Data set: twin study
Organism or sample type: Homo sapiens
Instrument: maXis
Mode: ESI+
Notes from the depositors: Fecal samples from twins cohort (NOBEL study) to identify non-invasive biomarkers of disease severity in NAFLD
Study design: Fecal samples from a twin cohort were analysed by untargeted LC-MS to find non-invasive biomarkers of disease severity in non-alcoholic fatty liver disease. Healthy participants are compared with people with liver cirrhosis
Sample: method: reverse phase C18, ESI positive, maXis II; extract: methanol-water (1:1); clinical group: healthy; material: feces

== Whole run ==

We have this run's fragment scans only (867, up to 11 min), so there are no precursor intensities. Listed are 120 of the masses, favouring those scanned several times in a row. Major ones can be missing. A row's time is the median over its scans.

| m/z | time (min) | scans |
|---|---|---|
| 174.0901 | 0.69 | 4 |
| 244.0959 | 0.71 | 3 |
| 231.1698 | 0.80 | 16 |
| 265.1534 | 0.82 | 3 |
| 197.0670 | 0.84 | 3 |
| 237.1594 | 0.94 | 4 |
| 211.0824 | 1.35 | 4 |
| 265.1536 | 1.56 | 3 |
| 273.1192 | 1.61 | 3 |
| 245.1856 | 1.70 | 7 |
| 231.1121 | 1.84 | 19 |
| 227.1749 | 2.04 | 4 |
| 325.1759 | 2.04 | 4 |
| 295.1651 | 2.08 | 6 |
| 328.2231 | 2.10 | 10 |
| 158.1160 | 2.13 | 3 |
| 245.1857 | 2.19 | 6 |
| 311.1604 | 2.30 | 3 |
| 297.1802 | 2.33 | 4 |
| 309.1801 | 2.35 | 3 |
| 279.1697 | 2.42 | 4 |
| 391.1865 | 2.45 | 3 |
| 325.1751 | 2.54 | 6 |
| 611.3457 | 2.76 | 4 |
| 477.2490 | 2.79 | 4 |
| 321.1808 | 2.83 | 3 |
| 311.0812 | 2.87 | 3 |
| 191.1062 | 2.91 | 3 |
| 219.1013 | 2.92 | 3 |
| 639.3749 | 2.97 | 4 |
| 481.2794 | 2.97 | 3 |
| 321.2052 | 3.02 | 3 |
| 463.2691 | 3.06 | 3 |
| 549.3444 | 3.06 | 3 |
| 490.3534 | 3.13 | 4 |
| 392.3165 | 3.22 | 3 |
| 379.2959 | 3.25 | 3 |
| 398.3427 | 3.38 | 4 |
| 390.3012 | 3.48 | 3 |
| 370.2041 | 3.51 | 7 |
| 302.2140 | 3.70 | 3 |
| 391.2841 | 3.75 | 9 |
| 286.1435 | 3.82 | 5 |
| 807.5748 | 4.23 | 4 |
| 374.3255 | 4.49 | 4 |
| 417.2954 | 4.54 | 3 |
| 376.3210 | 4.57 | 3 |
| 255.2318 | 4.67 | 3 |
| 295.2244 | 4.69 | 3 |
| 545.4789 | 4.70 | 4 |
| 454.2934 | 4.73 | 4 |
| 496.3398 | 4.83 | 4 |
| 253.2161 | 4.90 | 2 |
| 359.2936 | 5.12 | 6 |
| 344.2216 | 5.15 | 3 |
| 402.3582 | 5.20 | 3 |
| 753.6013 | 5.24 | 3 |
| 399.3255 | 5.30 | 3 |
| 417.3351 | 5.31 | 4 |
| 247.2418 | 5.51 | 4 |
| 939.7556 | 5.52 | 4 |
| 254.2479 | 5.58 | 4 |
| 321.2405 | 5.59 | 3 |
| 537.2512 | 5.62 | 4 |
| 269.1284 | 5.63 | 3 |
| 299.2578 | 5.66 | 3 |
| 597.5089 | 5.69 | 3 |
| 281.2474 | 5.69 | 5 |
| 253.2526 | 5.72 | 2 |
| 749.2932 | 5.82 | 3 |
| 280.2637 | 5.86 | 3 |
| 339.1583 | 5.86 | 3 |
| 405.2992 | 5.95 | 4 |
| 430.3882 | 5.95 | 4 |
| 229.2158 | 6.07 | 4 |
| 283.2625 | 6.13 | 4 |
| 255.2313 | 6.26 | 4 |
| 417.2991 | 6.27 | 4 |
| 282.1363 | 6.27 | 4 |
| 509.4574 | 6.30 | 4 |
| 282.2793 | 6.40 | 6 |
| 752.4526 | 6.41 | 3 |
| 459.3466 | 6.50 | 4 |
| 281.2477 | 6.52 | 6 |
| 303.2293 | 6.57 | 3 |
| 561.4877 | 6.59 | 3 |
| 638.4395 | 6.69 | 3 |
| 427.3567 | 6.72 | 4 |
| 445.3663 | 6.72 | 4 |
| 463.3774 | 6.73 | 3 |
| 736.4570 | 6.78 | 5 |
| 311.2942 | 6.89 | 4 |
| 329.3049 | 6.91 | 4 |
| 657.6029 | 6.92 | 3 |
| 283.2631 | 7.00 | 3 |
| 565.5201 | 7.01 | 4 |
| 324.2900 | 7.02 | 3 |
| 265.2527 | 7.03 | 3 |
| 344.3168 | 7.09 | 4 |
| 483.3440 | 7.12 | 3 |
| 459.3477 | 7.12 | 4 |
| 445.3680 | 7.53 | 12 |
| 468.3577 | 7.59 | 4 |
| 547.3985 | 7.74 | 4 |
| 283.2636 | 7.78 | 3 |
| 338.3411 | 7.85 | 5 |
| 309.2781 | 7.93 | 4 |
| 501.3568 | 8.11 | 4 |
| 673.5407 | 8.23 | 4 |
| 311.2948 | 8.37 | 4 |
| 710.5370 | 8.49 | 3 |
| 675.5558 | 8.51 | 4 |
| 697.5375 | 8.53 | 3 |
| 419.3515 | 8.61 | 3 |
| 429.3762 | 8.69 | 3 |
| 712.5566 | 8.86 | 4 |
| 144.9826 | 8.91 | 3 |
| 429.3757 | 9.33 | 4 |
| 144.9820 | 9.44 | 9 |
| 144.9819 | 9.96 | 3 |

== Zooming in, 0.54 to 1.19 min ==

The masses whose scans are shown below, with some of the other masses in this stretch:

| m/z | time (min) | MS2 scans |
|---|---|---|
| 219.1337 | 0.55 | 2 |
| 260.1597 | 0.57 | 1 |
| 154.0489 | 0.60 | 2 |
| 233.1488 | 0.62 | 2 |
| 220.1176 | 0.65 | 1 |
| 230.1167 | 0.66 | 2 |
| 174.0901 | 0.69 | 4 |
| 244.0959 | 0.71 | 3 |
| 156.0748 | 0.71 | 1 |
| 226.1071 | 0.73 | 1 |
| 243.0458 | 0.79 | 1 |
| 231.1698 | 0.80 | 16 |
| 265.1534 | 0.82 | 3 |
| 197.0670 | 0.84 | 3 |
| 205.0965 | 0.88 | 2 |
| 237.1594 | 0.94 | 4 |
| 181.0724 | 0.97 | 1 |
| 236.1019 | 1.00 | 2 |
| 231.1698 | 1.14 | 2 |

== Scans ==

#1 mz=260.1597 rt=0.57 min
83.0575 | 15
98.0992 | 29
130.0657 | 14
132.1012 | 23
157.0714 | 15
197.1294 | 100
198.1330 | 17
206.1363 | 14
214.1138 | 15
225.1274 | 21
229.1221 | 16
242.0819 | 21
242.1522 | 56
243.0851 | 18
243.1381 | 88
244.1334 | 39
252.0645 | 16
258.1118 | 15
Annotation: Composition C11H22N3O4+; not identified further. Some main peaks are unassigned, so the spectrum may be mixed.

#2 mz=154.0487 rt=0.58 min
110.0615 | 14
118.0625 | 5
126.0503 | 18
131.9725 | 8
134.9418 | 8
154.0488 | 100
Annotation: Best ion formula, uncertain: C7H8NO3+. A better scan would help confirm this.

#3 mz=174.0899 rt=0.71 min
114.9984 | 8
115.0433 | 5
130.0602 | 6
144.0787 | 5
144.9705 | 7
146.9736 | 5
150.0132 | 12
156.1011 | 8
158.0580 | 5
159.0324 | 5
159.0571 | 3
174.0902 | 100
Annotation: Best ion formula, uncertain: C11H12NO+. A better scan would help confirm this.

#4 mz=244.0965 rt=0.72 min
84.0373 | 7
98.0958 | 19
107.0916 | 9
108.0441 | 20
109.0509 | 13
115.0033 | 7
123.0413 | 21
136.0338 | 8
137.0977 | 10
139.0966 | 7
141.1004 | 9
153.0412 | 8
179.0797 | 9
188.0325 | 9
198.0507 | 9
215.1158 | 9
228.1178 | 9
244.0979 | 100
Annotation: Precursor loses C4H8 to 188.0325. Fragments with one fitting formula: 139.0966 C6H11N4+. Formula: undetermined. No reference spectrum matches.

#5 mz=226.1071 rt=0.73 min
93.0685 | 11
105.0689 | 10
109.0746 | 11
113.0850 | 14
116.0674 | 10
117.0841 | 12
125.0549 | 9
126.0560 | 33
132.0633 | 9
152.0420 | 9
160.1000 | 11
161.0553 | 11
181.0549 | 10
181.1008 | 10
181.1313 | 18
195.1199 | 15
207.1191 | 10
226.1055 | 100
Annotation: Best ion formula, uncertain: C11H16NO4+.

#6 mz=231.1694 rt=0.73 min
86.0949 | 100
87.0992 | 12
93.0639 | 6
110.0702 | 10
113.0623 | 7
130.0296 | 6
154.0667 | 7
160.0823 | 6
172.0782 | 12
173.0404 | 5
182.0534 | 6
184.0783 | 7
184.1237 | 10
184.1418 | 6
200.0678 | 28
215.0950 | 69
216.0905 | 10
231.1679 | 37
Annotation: Composition C11H23N2O3+; not identified further. A better scan would help confirm this.

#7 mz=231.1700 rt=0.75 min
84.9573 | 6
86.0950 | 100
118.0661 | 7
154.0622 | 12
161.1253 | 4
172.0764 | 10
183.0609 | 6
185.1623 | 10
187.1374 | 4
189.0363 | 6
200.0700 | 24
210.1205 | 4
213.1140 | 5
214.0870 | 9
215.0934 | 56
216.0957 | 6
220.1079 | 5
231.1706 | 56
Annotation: Composition C11H23N2O3+; not identified further. A better scan would help confirm this.

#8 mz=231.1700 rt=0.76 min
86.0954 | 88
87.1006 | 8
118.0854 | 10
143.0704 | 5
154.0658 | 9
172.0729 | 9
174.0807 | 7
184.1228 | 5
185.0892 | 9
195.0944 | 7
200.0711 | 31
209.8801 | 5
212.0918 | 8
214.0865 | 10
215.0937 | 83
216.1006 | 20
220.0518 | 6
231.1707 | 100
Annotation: Composition C11H23N2O3+; not identified further. A better scan would help confirm this.

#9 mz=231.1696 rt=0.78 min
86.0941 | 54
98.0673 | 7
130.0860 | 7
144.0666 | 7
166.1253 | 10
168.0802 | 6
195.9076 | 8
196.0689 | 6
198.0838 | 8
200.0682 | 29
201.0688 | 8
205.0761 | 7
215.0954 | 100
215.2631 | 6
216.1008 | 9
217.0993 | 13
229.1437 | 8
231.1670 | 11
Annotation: Composition C11H23N2O3+; not identified further. A better scan would help confirm this. Some main peaks are unassigned, so the spectrum may be mixed.

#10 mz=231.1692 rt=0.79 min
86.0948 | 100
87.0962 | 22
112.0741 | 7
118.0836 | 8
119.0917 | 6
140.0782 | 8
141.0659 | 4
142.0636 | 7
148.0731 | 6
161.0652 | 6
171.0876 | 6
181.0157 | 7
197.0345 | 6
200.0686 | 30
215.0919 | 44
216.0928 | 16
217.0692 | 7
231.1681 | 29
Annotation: Likely formula C11H22N2O3 ([M+H]+, ion C11H23N2O3+). Some main peaks are unassigned, so the spectrum may be mixed.

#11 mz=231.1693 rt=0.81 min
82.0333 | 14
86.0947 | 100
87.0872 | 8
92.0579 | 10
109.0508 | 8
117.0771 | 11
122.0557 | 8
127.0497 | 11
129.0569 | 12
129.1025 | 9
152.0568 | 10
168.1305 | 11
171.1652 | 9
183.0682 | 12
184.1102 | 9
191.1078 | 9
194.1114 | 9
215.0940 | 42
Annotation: Composition C11H23N2O3+; not identified further. A better scan would help confirm this.

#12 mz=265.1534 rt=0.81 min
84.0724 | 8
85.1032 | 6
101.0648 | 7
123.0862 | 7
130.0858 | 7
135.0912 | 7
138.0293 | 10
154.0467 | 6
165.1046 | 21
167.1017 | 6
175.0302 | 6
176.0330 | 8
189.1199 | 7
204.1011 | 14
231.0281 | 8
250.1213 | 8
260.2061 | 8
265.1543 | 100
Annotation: Best ion formula, uncertain: C14H21N2O3+. A better scan would help confirm this.

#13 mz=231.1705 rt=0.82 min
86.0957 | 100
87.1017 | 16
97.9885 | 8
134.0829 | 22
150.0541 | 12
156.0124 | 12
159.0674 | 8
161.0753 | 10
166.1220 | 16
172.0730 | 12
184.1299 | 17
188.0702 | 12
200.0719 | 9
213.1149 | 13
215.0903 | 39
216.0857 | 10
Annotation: Likely formula C11H22N2O3 ([M+H]+, ion C11H23N2O3+). Class: Carboxylic acids and derivatives. A better scan would help confirm this.
Peaks:
166.1220 = C10H16NO+
134.0829 = C8H10N2+•
86.0957 = C5H12N+ (C6H11NO3 lost)

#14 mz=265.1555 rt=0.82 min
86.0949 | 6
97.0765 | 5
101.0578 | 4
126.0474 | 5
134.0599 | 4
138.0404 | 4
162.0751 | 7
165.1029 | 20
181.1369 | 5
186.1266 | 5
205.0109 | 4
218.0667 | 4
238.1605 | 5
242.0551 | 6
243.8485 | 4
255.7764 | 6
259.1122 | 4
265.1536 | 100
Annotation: Best ion formula, uncertain: C14H21N2O3+. A better scan would help confirm this.

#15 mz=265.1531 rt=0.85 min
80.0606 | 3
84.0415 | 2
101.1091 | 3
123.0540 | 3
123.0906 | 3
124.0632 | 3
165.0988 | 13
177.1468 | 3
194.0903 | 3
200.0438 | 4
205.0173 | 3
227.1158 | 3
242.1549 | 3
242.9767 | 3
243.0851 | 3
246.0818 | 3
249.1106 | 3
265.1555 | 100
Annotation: Best ion formula, uncertain: C14H21N2O3+. A better scan would help confirm this.

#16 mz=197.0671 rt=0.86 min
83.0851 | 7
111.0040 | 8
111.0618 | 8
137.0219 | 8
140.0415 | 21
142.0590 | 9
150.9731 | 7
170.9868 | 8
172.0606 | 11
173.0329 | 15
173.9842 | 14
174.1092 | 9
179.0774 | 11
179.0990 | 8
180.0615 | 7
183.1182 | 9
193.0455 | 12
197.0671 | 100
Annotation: Composition C7H9N4O3+; not identified further. A better scan would help confirm this.

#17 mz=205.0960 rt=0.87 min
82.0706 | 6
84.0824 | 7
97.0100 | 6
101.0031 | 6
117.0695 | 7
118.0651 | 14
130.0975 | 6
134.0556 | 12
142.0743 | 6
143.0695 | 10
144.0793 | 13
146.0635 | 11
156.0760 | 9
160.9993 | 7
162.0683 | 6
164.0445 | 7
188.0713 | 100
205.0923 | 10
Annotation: Best ion formula, uncertain: C11H13N2O2+.

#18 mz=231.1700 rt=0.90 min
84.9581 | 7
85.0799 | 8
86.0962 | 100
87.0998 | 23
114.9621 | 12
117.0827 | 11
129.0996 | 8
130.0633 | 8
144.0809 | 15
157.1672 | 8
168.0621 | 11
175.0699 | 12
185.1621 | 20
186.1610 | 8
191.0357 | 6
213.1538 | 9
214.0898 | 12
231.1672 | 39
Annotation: Likely formula C11H22N2O3 ([M+H]+, ion C11H23N2O3+).

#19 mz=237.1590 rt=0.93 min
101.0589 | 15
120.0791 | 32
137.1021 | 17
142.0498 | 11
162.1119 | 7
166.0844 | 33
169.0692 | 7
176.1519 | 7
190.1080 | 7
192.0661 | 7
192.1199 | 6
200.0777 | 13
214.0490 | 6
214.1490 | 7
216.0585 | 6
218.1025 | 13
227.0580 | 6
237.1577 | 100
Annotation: Best ion formula, uncertain: C13H21N2O2+.

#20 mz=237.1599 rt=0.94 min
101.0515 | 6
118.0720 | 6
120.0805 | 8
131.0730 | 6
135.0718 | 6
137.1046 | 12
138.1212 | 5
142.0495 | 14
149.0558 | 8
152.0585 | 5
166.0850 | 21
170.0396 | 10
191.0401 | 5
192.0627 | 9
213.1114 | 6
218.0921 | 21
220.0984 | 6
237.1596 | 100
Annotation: Best ion formula, uncertain: C13H21N2O2+.

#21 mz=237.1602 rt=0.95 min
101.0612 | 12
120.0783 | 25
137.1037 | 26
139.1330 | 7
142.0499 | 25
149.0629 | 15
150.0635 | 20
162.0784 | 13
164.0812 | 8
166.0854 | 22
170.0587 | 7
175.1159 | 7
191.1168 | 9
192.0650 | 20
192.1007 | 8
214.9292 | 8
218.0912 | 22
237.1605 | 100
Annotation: Best ion formula, uncertain: C13H21N2O2+. A better scan would help confirm this.

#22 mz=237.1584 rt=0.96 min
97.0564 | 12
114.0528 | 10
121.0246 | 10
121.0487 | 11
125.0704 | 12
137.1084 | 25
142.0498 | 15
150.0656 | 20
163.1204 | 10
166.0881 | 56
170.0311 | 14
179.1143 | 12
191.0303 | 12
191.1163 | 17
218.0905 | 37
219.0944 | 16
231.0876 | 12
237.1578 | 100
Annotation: Best ion formula, uncertain: C13H21N2O2+. A better scan would help confirm this.

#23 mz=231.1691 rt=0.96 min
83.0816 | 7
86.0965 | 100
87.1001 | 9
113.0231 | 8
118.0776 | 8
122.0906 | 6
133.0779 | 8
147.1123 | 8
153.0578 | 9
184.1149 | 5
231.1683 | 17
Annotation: Likely formula C11H22N2O3 ([M+H]+, ion C11H23N2O3+). Class: Carboxylic acids and derivatives.
Peaks:
231.1683 = precursor
147.1123 = C6H15N2O2+ (C5H8O lost)
113.0231 = C5H5O3+
86.0965 = C5H12N+ (C6H11NO3 lost)
Ranked candidates for C11H22N2O3 [M+H]+:
CCCCNCC(=O)NC(C(=O)O)C(C)C (6%)
Leucylvaline, CC(C)CC(N)C(=O)NC(C(=O)O)C(C)C (4%)
not listed (90%)

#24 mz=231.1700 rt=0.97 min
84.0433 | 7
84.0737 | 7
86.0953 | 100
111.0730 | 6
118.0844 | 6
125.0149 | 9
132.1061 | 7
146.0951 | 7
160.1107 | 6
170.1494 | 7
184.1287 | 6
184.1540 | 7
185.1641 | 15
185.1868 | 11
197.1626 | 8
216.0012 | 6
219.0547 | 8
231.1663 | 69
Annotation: Precursor loses CH2O2 to 185.1641. Ranked ion formulas (unconfirmed): C11H23N2O3+, score 0.63. If right, neutral C11H22N2O3, [M+H]+. Assuming C11H23N2O3+: peaks explained: 185.1641 C10H21N2O+, 160.1107 C11H14N+, 146.0951 C10H12N+, 86.0953 C5H12N+, 84.0433 C4H6NO+. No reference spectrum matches.

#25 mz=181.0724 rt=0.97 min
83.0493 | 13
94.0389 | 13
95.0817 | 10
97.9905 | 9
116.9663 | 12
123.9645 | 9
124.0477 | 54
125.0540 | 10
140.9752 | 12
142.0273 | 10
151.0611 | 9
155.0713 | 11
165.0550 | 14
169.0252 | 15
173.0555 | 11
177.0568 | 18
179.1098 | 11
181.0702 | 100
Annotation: Best ion formula, uncertain: C7H9N4O2+. A better scan would help confirm this. Some main peaks are unassigned, so the spectrum may be mixed.

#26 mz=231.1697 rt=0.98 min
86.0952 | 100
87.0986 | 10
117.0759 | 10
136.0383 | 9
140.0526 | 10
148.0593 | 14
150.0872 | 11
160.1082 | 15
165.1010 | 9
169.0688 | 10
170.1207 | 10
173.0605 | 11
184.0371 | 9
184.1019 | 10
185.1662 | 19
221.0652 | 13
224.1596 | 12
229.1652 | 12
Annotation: Fragments with one fitting formula: 86.0952 C5H12N+. Possible markers: 86.0952 (leucine or isoleucine immonium). Ranked ion formulas (unconfirmed): C11H23N2O3+, score 0.15. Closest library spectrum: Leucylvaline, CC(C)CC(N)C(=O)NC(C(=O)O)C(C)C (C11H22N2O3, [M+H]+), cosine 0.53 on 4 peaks; too weak to name it.

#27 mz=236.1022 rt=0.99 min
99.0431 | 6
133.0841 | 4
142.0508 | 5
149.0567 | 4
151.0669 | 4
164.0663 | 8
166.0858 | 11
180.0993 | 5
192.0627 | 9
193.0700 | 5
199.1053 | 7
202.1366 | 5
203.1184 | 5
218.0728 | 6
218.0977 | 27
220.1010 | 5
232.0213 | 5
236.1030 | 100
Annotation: Best ion formula, uncertain: C11H14N3O3+. A better scan would help confirm this.

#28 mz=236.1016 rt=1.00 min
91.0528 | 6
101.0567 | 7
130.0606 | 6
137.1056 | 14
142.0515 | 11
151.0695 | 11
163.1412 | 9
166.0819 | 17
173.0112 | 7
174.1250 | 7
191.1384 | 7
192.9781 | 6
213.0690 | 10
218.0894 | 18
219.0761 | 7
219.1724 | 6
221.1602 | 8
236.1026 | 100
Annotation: Best ion formula, uncertain: C11H14N3O3+. A better scan would help confirm this.

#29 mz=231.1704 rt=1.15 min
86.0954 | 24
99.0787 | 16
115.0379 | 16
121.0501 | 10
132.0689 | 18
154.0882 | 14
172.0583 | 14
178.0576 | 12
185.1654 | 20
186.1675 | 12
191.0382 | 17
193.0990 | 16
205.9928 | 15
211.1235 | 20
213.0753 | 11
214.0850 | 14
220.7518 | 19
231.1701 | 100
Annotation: Best ion formula, uncertain: C11H23N2O3+.

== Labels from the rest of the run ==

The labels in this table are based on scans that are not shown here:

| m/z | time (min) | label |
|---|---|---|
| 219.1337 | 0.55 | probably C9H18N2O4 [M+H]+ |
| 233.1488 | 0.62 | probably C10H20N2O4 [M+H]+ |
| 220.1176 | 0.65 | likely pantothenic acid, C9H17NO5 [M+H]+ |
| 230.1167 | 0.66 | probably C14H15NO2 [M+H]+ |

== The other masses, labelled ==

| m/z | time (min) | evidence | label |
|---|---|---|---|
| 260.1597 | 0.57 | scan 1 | probably C11H22N3O4+ (the spectrum may be mixed) |
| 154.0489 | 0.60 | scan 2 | tentatively C7H8NO3+ |
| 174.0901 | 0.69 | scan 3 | tentatively C11H12NO+ |
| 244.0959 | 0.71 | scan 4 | no label |
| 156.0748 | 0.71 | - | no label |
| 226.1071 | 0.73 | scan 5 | tentatively C11H16NO4+ |
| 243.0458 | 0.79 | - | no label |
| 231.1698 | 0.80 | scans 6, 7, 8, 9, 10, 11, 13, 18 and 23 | probably C11H22N2O3 [M+H]+ (the spectrum may be mixed) |
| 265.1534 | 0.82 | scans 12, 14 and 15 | tentatively C14H21N2O3+ |
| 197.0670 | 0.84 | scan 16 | probably C7H9N4O3+ |
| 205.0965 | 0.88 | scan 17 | tentatively C11H13N2O2+ |
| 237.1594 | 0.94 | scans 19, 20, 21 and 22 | tentatively C13H21N2O2+ |
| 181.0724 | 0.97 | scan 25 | tentatively C7H9N4O2+ (the spectrum may be mixed) |
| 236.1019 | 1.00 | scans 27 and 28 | tentatively C11H14N3O3+ |
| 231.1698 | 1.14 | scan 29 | tentatively C11H23N2O3+ |